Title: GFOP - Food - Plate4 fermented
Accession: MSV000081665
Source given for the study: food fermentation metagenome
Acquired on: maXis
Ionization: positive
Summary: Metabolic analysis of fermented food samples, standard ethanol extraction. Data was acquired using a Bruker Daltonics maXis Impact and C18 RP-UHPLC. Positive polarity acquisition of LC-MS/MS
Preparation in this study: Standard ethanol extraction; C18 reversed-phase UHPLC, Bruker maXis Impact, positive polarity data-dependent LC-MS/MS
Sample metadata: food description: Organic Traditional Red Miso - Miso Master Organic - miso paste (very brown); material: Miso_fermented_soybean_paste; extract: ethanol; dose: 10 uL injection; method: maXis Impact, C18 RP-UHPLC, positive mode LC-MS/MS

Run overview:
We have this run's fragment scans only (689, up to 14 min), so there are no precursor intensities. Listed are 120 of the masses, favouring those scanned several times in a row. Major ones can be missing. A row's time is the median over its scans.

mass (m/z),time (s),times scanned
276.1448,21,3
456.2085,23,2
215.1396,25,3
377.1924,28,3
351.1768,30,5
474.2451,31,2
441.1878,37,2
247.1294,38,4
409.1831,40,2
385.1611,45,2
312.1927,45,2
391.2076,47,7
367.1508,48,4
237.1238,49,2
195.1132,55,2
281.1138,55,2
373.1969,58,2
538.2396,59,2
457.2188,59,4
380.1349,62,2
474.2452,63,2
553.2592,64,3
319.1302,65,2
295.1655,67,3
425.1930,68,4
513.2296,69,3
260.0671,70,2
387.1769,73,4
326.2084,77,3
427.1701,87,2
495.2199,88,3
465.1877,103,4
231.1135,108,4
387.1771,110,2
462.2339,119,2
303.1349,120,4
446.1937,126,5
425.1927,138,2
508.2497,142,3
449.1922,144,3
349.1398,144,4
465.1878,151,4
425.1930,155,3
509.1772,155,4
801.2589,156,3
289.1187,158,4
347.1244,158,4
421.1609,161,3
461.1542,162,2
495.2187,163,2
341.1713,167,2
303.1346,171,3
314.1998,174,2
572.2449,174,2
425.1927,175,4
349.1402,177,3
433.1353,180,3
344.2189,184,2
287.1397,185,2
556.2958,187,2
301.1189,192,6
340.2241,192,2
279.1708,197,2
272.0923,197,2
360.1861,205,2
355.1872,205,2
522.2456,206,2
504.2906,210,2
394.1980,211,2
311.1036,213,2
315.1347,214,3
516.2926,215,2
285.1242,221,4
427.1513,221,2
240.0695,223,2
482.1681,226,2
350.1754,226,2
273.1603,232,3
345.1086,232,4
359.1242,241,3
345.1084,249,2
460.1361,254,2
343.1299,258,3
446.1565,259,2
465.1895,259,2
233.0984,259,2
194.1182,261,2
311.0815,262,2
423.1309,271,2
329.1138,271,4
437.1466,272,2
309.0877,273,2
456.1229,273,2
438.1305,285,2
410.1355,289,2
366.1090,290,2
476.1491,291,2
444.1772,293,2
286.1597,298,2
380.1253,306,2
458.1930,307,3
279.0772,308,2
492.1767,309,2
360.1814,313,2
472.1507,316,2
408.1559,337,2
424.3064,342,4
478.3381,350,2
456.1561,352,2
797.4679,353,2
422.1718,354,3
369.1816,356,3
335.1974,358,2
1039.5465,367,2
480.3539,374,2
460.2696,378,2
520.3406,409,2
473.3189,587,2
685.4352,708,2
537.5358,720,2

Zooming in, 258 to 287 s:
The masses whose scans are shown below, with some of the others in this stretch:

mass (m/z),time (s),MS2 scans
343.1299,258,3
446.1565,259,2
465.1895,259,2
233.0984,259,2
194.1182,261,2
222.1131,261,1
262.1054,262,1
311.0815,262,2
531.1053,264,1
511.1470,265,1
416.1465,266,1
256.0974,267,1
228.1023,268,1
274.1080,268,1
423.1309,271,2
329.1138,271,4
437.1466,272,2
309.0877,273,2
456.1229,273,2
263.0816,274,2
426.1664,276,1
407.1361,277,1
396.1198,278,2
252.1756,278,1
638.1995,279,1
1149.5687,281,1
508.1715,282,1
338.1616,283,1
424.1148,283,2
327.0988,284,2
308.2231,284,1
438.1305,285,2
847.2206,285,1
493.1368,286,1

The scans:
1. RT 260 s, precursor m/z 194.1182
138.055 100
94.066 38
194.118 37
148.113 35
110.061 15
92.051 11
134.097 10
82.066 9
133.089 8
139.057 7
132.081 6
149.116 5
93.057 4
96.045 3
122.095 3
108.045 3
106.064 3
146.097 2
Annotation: C11H16NO2+; most likely C11H15NO2 as [M+H]+. No structure assigned. (p = 0.92).
Annotated peaks: 194.118 C11H16NO2+ (precursor); 148.113 C10H14N+ (loss of CH2O2); 138.055 C7H8NO2+ (loss of C4H8); 134.097 C9H12N+ (loss of C2H4O2); 132.081 C9H10N+ (loss of C2H6O2); 110.061 C6H8NO+ (loss of C5H8O); 94.066 C6H8N+; 82.066 C5H8N+

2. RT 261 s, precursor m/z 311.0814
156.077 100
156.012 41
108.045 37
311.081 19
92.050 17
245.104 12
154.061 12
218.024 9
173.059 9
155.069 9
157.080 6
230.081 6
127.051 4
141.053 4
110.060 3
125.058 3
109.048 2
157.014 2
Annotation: Likely Sulfadimethoxine, COc1cc(NS(=O)(=O)c2ccc(N)cc2)nc(OC)n1 (C12H14N4O4S, [M+H]+). (p = 0.79).
Annotated peaks: 311.081 C12H15N4O4S+ (precursor); 245.104 C12H13N4O2+ (loss of H2O2S); 218.024 C6H8N3O4S+ (piece *S(=O)(=O)Nc1cc(OC)nc(OC)n1); 156.077 C6H10N3O2+ (piece *Nc1cc(OC)nc(OC)n1); 156.012 C6H6NO2S+ (piece *S(=O)(=O)c1ccc(N)cc1); 154.061 C6H8N3O2+ (piece *Nc1cc(OC)nc(OC)n1); 108.045 C6H6NO+; 92.050 C6H6N+ (piece *c1ccc(N)cc1)
Chance of each structure for C12H14N4O4S [M+H]+: 79% Sulfadimethoxine, COc1cc(NS(=O)(=O)c2ccc(N)cc2)nc(OC)n1; 9% sulphamoprine, COc1cc(OC)nc(NS(=O)(=O)c2ccc(N)cc2)n1; 5% Sulfadoxine, COc1ncnc(NS(=O)(=O)c2ccc(N)cc2)c1OC; 7% not listed

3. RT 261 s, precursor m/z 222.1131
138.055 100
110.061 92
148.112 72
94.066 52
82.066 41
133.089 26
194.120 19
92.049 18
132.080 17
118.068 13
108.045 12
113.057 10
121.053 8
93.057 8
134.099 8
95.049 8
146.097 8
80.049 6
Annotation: C12H16NO3+; most likely C12H15NO3 as [M+H]+. No structure assigned. (p = 0.95).
Annotated peaks: 148.112 C10H14N+ (loss of C2H2O3); 146.097 C10H12N+ (loss of C2H4O3); 138.055 C7H8NO2+ (loss of C5H8O); 133.089 C9H11N+•; 132.080 C9H10N+ (loss of C3H6O3); 110.061 C6H8NO+; 108.045 C6H6NO+; 95.049 C6H7O+; 94.066 C6H8N+; 92.049 C6H6N+; 82.066 C5H8N+

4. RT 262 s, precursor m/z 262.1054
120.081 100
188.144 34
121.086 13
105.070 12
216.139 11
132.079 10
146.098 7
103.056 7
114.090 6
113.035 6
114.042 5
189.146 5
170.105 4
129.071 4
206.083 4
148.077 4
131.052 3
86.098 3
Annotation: Ion formula C12H17NNaO4+; adduct and structure open. This ion alone may not settle the call. (p = 0.90).
Annotated peaks: 132.079 C7H11NNa+; 129.071 C10H9+; 120.081 C8H10N+; 105.070 C8H9+

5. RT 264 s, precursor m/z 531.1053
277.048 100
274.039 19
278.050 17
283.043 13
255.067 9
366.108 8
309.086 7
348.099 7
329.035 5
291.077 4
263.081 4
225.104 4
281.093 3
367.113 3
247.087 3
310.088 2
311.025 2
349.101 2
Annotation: Ion formula C30H20NaO8+; adduct and structure open. (p = 0.99).
Annotated peaks: 277.048 C15H10NaO4+; 255.067 C15H11O4+

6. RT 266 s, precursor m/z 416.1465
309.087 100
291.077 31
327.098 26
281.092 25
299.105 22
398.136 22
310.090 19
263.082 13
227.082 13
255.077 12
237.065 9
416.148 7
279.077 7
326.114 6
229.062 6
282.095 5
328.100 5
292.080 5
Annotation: C20H22N3O7+; most likely C20H21N3O7 as [M+H]+. No structure assigned. (p = 0.78).
Annotated peaks: 416.148 C20H22N3O7+ (precursor); 398.136 C20H20N3O6+ (loss of H2O); 327.098 C17H15N2O5+ (loss of C3H7NO2); 326.114 C17H16N3O4+ (loss of C3H6O3); 309.087 C17H13N2O4+; 291.077 C17H11N2O3+; 279.077 C16H11N2O3+; 263.082 C16H11N2O2+; 255.077 C14H11N2O3+; 229.062 C12H9N2O3+; 227.082 C13H11N2O2+

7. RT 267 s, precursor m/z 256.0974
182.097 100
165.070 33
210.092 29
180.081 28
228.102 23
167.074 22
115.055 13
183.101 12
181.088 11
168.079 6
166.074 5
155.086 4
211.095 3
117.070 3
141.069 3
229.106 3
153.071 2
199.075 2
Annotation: C15H14NO3+; most likely C15H13NO3 as [M+H]+. No structure assigned. (p = 0.98).
Annotated peaks: 228.102 C14H14NO2+ (loss of CO); 210.092 C14H12NO+ (loss of CH2O2); 182.097 C13H12N+ (loss of C2H2O3); 180.081 C13H10N+ (loss of C2H4O3); 167.074 C12H9N+•; 165.070 C13H9+ (loss of C2H5NO3); 115.055 C9H7+
Chance of each structure for C15H13NO3 [M+H]+: 41% O=Cc1ccc2n1C(Cc1ccccc1)C(=O)OC2; 4% O=C(O)Cc1cc2c([nH]1)C(=O)c1ccccc1CC2; 55% not listed

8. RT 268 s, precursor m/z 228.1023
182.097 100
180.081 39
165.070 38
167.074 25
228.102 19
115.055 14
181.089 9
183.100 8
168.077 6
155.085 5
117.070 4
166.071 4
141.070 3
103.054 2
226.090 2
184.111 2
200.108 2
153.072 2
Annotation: Ion formula C14H14NO2+; adduct and structure open. (p = 1.00).
Annotated peaks: 228.102 C14H14NO2+ (precursor); 182.097 C13H12N+ (loss of CH2O2); 180.081 C13H10N+ (loss of CH4O2); 167.074 C12H9N+•; 165.070 C13H9+ (loss of CH5NO2); 155.085 C12H11+ (loss of C2H3NO2); 117.070 C9H9+; 115.055 C9H7+

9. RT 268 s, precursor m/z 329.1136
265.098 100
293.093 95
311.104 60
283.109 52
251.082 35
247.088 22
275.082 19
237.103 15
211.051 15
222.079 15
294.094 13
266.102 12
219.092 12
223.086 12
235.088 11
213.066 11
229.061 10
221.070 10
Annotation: C17H17N2O5+; most likely C17H16N2O5 as [M+H]+. No structure assigned. (p = 0.99).
Annotated peaks: 311.104 C17H15N2O4+ (loss of H2O); 293.093 C17H13N2O3+ (loss of 2 H2O); 283.109 C16H15N2O3+ (loss of CH2O2); 275.082 C17H11N2O2+ (loss of 3 H2O); 265.098 C16H13N2O2+ (loss of CH2O2 + H2O); 251.082 C15H11N2O2+ (loss of C2H6O3); 247.088 C16H11N2O+; 237.103 C15H13N2O+ (loss of C2H4O4); 235.088 C15H11N2O+ (loss of C2H6O4); 229.061 C12H9N2O3+; 222.079 C14H10N2O+•; 219.092 C15H11N2+; 213.066 C12H9N2O2+; 211.051 C12H7N2O2+
Chance of each structure for C17H16N2O5 [M+H]+: 17% O=C(O)c1cc2c([nH]c3ccccc32)c(C(=O)CCC(O)CO)n1 (in silico); 83% not listed

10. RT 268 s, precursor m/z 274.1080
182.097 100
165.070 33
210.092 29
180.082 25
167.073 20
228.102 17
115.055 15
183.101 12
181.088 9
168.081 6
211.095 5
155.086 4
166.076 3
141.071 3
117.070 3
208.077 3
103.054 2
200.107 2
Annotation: C15H16NO4+; most likely C15H15NO4 as [M+H]+. No structure assigned. (p = 0.93).
Annotated peaks: 228.102 C14H14NO2+ (loss of CH2O2); 210.092 C14H12NO+ (loss of CH2O2 + H2O); 182.097 C13H12N+ (loss of C2H4O4); 180.082 C13H10N+ (loss of C2H6O4); 168.081 C12H10N+; 167.073 C12H9N+•; 165.070 C13H9+; 155.086 C12H11+; 115.055 C9H7+

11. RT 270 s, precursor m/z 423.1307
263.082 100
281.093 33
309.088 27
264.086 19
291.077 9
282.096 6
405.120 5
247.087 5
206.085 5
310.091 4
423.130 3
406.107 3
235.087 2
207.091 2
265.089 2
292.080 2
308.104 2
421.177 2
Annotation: Tentative formulas, best first: C21H19N4O6+ 0.87. The first would be C21H18N4O6 as [M+H]+. Assuming C21H19N4O6+: peaks explained: 405.120 C21H17N4O5+, 309.088 C17H13N2O4+, 291.077 C17H11N2O3+, 281.093 C16H13N2O3+, 263.082 C16H11N2O2+, 247.087 C16H11N2O+. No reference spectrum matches.

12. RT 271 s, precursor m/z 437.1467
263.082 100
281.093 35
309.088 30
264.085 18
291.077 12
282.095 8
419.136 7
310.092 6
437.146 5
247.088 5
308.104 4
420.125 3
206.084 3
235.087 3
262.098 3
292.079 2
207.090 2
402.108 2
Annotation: C22H21N4O6+; most likely C22H20N4O6 as [M+H]+. No structure assigned. (p = 0.98).
Annotated peaks: 437.146 C22H21N4O6+ (precursor); 419.136 C22H19N4O5+ (loss of H2O); 309.088 C17H13N2O4+; 291.077 C17H11N2O3+; 281.093 C16H13N2O3+; 263.082 C16H11N2O2+; 247.088 C16H11N2O+
Chance of each structure for C22H20N4O6 [M+H]+: 22% NC(=O)CCC(NC(=O)c1cc2c([nH]c3ccccc32)c(-c2ccc(CO)o2)n1)C(=O)O (in silico); 78% not listed

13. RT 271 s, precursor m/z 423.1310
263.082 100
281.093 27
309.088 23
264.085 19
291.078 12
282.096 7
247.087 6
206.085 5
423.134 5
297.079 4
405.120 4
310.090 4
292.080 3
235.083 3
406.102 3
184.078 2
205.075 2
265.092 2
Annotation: Tentative formulas, best first: C16H24N4NaO6S+ 0.09. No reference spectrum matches.

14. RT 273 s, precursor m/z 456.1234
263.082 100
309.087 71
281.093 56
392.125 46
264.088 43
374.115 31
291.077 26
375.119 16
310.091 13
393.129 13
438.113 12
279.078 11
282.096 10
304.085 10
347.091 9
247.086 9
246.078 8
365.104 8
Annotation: Ion formula probably C22H22N3O6S+. (p = 0.56).
Annotated peaks: 438.113 C22H20N3O5S+ (loss of H2O); 392.125 C21H18N3O5+ (loss of CH4OS); 374.115 C21H16N3O4+; 365.104 C21H17O6+ (loss of CH5N3S); 309.087 C17H13N2O4+; 291.077 C17H11N2O3+; 281.093 C16H13N2O3+; 263.082 C16H11N2O2+

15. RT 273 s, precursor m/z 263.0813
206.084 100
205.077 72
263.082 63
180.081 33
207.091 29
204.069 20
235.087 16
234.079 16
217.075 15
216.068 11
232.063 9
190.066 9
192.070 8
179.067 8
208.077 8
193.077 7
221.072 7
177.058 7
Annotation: C16H11N2O2+; most likely C16H10N2O2 as [M+H]+. No structure assigned. (p = 0.95).
Annotated peaks: 263.082 C16H11N2O2+ (precursor); 235.087 C15H11N2O+ (loss of CO); 234.079 C15H10N2O+•; 221.072 C14H9N2O+ (loss of C2H2O); 208.077 C14H10NO+ (loss of C2HNO); 206.084 C14H10N2+•; 205.077 C14H9N2+ (loss of C2H2O2); 204.069 C14H8N2+•; 193.077 C13H9N2+ (loss of C3H2O2); 190.066 C14H8N+ (loss of C2H3NO2); 180.081 C13H10N+ (loss of C3HNO2)
Chance of each structure for C16H10N2O2 [M+H]+: 35% Styelsamine C, O=Cc1cc(O)c2nccc3c2c1Nc1ccccc1-3; 7% 3,8-dihydroindolo[7,6-g]indole-1,6-dicarbaldehyde, O=Cc1c[nH]c2c1ccc1c2ccc2c(C=O)c[nH]c21; 6% 2,3-bis(furan-2-yl)quinoxaline, c1coc(-c2nc3ccccc3nc2-c2ccco2)c1; 52% not listed

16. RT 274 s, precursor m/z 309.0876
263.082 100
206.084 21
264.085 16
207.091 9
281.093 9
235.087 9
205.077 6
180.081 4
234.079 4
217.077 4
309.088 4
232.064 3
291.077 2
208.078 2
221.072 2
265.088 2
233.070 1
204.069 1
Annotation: Ion formula C17H13N2O4+; adduct and structure open. (p = 1.00).
Annotated peaks: 309.088 C17H13N2O4+ (precursor); 281.093 C16H13N2O3+ (loss of CO); 263.082 C16H11N2O2+ (loss of CH2O2); 235.087 C15H11N2O+ (loss of C2H2O3); 206.084 C14H10N2+•; 205.077 C14H9N2+; 180.081 C13H10N+

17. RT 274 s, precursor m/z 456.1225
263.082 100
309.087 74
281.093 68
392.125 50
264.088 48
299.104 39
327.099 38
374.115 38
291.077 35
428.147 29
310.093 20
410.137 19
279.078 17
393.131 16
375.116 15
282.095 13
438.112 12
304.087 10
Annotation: Ion formula probably C22H22N3O6S+. (p = 0.56).
Annotated peaks: 438.112 C22H20N3O5S+ (loss of H2O); 410.137 C21H20N3O6+ (loss of CH2S); 392.125 C21H18N3O5+ (loss of CH4OS); 374.115 C21H16N3O4+; 327.099 C17H15N2O5+; 309.087 C17H13N2O4+; 299.104 C16H15N2O4+; 291.077 C17H11N2O3+; 281.093 C16H13N2O3+; 264.088 C13H14NO5+; 263.082 C16H11N2O2+

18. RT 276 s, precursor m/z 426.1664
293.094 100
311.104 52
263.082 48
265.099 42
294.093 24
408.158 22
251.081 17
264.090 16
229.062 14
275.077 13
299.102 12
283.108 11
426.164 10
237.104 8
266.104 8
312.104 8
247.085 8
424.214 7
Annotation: Ion formula probably C22H24N3O6+. (p = 0.70).
Annotated peaks: 426.164 C22H24N3O6+ (precursor); 408.158 C22H22N3O5+ (loss of H2O); 312.104 C21H14NO2+; 311.104 C17H15N2O4+; 293.094 C17H13N2O3+; 283.108 C16H15N2O3+; 264.090 C16H12N2O2+•; 263.082 C16H11N2O2+; 229.062 C12H9N2O3+

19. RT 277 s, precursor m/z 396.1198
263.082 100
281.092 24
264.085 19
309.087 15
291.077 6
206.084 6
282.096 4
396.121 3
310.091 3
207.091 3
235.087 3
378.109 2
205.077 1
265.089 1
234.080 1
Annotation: C20H18N3O6+; most likely C20H17N3O6 as [M+H]+. No structure assigned. (p = 0.91).
Annotated peaks: 396.121 C20H18N3O6+ (precursor); 309.087 C17H13N2O4+ (loss of C3H5NO2); 291.077 C17H11N2O3+; 281.092 C16H13N2O3+; 263.082 C16H11N2O2+
Chance of each structure for C20H17N3O6 [M+H]+: 20% O=C(NC(CO)C(=O)O)c1cc2c([nH]c3ccccc32)c(-c2ccc(CO)o2)n1 (in silico); 80% not listed

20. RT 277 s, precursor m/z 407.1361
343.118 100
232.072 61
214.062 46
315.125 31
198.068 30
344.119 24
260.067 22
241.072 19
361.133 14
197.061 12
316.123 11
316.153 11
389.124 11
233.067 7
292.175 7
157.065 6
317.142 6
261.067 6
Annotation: C21H19N4O5+; most likely C21H18N4O5 as [M+H]+. No structure assigned. (p = 0.85).
Annotated peaks: 343.118 C17H17N3O5+•; 315.125 C19H15N4O+ (loss of C2H4O4); 261.067 C16H9N2O2+; 260.067 C12H10N3O4+; 241.072 C12H9N4O2+; 232.072 C11H10N3O3+; 214.062 C11H8N3O2+; 198.068 C13H10O2+•; 197.061 C13H9O2+; 157.065 C11H9O+

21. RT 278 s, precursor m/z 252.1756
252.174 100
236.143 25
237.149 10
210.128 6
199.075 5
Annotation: Ion formula C18H22N+; adduct and structure open. (p = 0.96).
Annotated peaks: 252.174 C18H22N+ (precursor); 236.143 C17H18N+ (loss of CH4); 210.128 C15H16N+ (loss of C3H6)

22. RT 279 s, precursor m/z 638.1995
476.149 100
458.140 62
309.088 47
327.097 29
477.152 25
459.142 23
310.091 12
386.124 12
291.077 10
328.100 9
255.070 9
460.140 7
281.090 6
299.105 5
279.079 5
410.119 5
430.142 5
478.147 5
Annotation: Tentative formulas, best first: C31H32N3O12+ 0.50. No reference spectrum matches.

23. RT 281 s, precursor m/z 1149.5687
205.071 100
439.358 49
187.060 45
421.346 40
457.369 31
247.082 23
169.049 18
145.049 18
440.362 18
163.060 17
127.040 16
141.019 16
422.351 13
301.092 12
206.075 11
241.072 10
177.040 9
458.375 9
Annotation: [M+H]+ of C55H88O25; a weak lead is CC(=O)OC1C(OC2OC(C)C(O)C(O)C2O)C(C)(C)CC2C3=CCC4C5(C)CCC(OC6OC(C(=O)O)C(O)C(OC7OC(CO)C(O)C7O)C6OC6OC(CO)C(O)C(O)C6O)C(C)(C)C5CCC4(C)C3(C)CC(O)C21CO or something close to it. (p = 0.51).
Annotated peaks: 457.369 C30H49O3+; 439.358 C30H47O2+; 421.346 C30H45O+; 301.092 C13H17O8+; 247.082 C10H15O7+; 241.072 C11H13O6+; 205.071 C8H13O6+; 187.060 C8H11O5+; 177.040 C6H9O6+; 163.060 C6H11O5+; 145.049 C6H9O4+; 141.019 C6H5O4+; 127.040 C6H7O3+

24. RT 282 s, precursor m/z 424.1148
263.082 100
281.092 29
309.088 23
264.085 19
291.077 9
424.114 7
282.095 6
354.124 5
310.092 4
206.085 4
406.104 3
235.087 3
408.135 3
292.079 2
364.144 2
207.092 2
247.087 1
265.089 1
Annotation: C21H18N3O7+; most likely C21H17N3O7 as [M+H]+. No structure assigned. (p = 0.85).
Annotated peaks: 424.114 C21H18N3O7+ (precursor); 309.088 C17H13N2O4+; 291.077 C17H11N2O3+; 281.092 C16H13N2O3+; 263.082 C16H11N2O2+
Chance of each structure for C21H17N3O7 [M+H]+: 17% O=C(O)CC(NC(=O)c1cc2c([nH]c3ccccc32)c(-c2ccc(CO)o2)n1)C(=O)O (in silico); 83% not listed

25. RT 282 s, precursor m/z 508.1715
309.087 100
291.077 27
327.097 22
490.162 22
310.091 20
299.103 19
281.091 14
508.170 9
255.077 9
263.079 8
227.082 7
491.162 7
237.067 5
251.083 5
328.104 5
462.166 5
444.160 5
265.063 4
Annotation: C26H26N3O8+; most likely C26H25N3O8 as [M+H]+. No structure assigned. (p = 0.97).
Annotated peaks: 508.170 C26H26N3O8+ (precursor); 490.162 C26H24N3O7+ (loss of H2O); 328.104 C14H18NO8+; 327.097 C14H17NO8+•; 309.087 C17H13N2O4+; 299.103 C16H15N2O4+; 291.077 C17H11N2O3+; 281.091 C13H15NO6+•; 255.077 C14H11N2O3+; 251.083 C15H11N2O2+; 237.067 C14H9N2O2+; 227.082 C13H11N2O2+

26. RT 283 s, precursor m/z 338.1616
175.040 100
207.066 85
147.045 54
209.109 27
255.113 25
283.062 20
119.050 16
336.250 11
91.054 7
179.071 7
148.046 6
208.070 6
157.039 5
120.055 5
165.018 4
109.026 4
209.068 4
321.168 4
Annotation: Ion formula C17H24NO6+; adduct and structure open. (p = 1.00).
Annotated peaks: 207.066 C11H11O4+; 179.071 C10H11O3+; 175.040 C10H7O3+; 147.045 C9H7O2+; 119.050 C8H7O+; 91.054 C7H7+

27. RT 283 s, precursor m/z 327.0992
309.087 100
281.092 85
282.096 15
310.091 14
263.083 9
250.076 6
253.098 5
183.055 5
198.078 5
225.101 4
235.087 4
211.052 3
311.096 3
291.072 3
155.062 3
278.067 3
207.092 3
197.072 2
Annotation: C17H15N2O5+; most likely C17H14N2O5 as [M+H]+. No structure assigned. (p = 0.98).
Annotated peaks: 309.087 C17H13N2O4+ (loss of H2O); 281.092 C16H13N2O3+ (loss of CH2O2); 263.083 C16H11N2O2+ (loss of CH2O2 + H2O); 253.098 C15H13N2O2+ (loss of C2H2O3); 235.087 C15H11N2O+ (loss of C2H4O4); 183.055 C11H7N2O+

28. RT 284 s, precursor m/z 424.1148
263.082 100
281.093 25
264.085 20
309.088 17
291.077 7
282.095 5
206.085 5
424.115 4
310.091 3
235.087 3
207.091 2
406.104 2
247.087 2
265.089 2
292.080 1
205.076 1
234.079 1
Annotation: C21H18N3O7+; most likely C21H17N3O7 as [M+H]+. No structure assigned. (p = 0.85).
Annotated peaks: 424.115 C21H18N3O7+ (precursor); 309.088 C17H13N2O4+; 291.077 C17H11N2O3+; 281.093 C16H13N2O3+; 263.082 C16H11N2O2+
Chance of each structure for C21H17N3O7 [M+H]+: 17% O=C(O)CC(NC(=O)c1cc2c([nH]c3ccccc32)c(-c2ccc(CO)o2)n1)C(=O)O (in silico); 83% not listed

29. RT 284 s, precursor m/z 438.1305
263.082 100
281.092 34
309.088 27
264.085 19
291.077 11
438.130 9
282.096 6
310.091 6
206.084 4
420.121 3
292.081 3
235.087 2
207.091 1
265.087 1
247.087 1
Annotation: C22H20N3O7+; most likely C22H19N3O7 as [M+H]+. No structure assigned. (p = 0.95).
Annotated peaks: 438.130 C22H20N3O7+ (precursor); 309.088 C17H13N2O4+; 291.077 C17H11N2O3+; 281.092 C16H13N2O3+; 263.082 C16H11N2O2+
Chance of each structure for C22H19N3O7 [M+H]+: 21% O=C(O)CCC(NC(=O)c1cc2c([nH]c3ccccc32)c(-c2ccc(CO)o2)n1)C(=O)O (in silico); 79% not listed

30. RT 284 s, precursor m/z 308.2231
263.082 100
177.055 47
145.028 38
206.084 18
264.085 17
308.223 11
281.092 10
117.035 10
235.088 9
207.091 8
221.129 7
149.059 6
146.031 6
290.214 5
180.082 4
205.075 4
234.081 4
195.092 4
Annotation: Ion formula C18H30NO3+; adduct and structure open. This scan alone may not settle the call. Much of the strong signal is not assigned to this ion.

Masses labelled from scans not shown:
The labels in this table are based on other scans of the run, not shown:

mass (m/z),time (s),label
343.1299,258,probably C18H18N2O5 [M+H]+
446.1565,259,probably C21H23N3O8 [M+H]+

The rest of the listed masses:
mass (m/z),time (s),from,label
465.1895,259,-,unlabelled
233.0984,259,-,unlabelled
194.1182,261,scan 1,probably C11H15NO2 [M+H]+
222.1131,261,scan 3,probably C12H15NO3 [M+H]+
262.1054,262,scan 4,probably C12H17NNaO4+
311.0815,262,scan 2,"likely Sulfadimethoxine, C12H14N4O4S [M+H]+, often an added standard"
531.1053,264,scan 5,C30H20NaO8+
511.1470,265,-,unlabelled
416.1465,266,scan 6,probably C20H21N3O7 [M+H]+
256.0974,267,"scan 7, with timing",probably [M+H-H2O]+ of the molecule that gives 274.1080 (C15H15NO4)
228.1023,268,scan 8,C14H14NO2+
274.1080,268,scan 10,probably C15H15NO4 [M+H]+
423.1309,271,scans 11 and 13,unlabelled
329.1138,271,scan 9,probably C17H16N2O5 [M+H]+
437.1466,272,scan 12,probably C22H20N4O6 [M+H]+
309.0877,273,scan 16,C17H13N2O4+
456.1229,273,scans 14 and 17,tentatively C22H22N3O6S+
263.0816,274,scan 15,probably C16H10N2O2 [M+H]+
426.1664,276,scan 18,tentatively C22H24N3O6+
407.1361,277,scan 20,probably C21H18N4O5 [M+H]+
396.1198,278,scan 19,probably C20H17N3O6 [M+H]+
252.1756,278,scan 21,C18H22N+
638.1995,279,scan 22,unlabelled
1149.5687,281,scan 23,"tentatively CC(=O)OC1C(OC2OC(C)C(O)C(O)C2O)C(C)(C)CC2C3=CCC4C5(C)CCC(OC6OC(C(=O)O)C(O)C(OC7OC(CO)C(O)C7O)C6OC6OC(CO)C(O)C(O)C6O)C(C)(C)C5CCC4(C)C3(C)CC(O)C21CO or an isomer, C55H88O25 [M+H]+"
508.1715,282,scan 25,probably C26H25N3O8 [M+H]+
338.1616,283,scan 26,C17H24NO6+
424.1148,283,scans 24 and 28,probably C21H17N3O7 [M+H]+
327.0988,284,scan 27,probably C17H14N2O5 [M+H]+
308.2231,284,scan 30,probably C18H30NO3+ (the spectrum may be mixed)
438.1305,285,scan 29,probably C22H19N3O7 [M+H]+
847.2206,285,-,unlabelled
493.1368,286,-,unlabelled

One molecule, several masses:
- At 268 s, 2 masses probably come from one molecule, C15H15NO4: 274.1080 [M+H]+ and 256.0974 [M+H-H2O]+.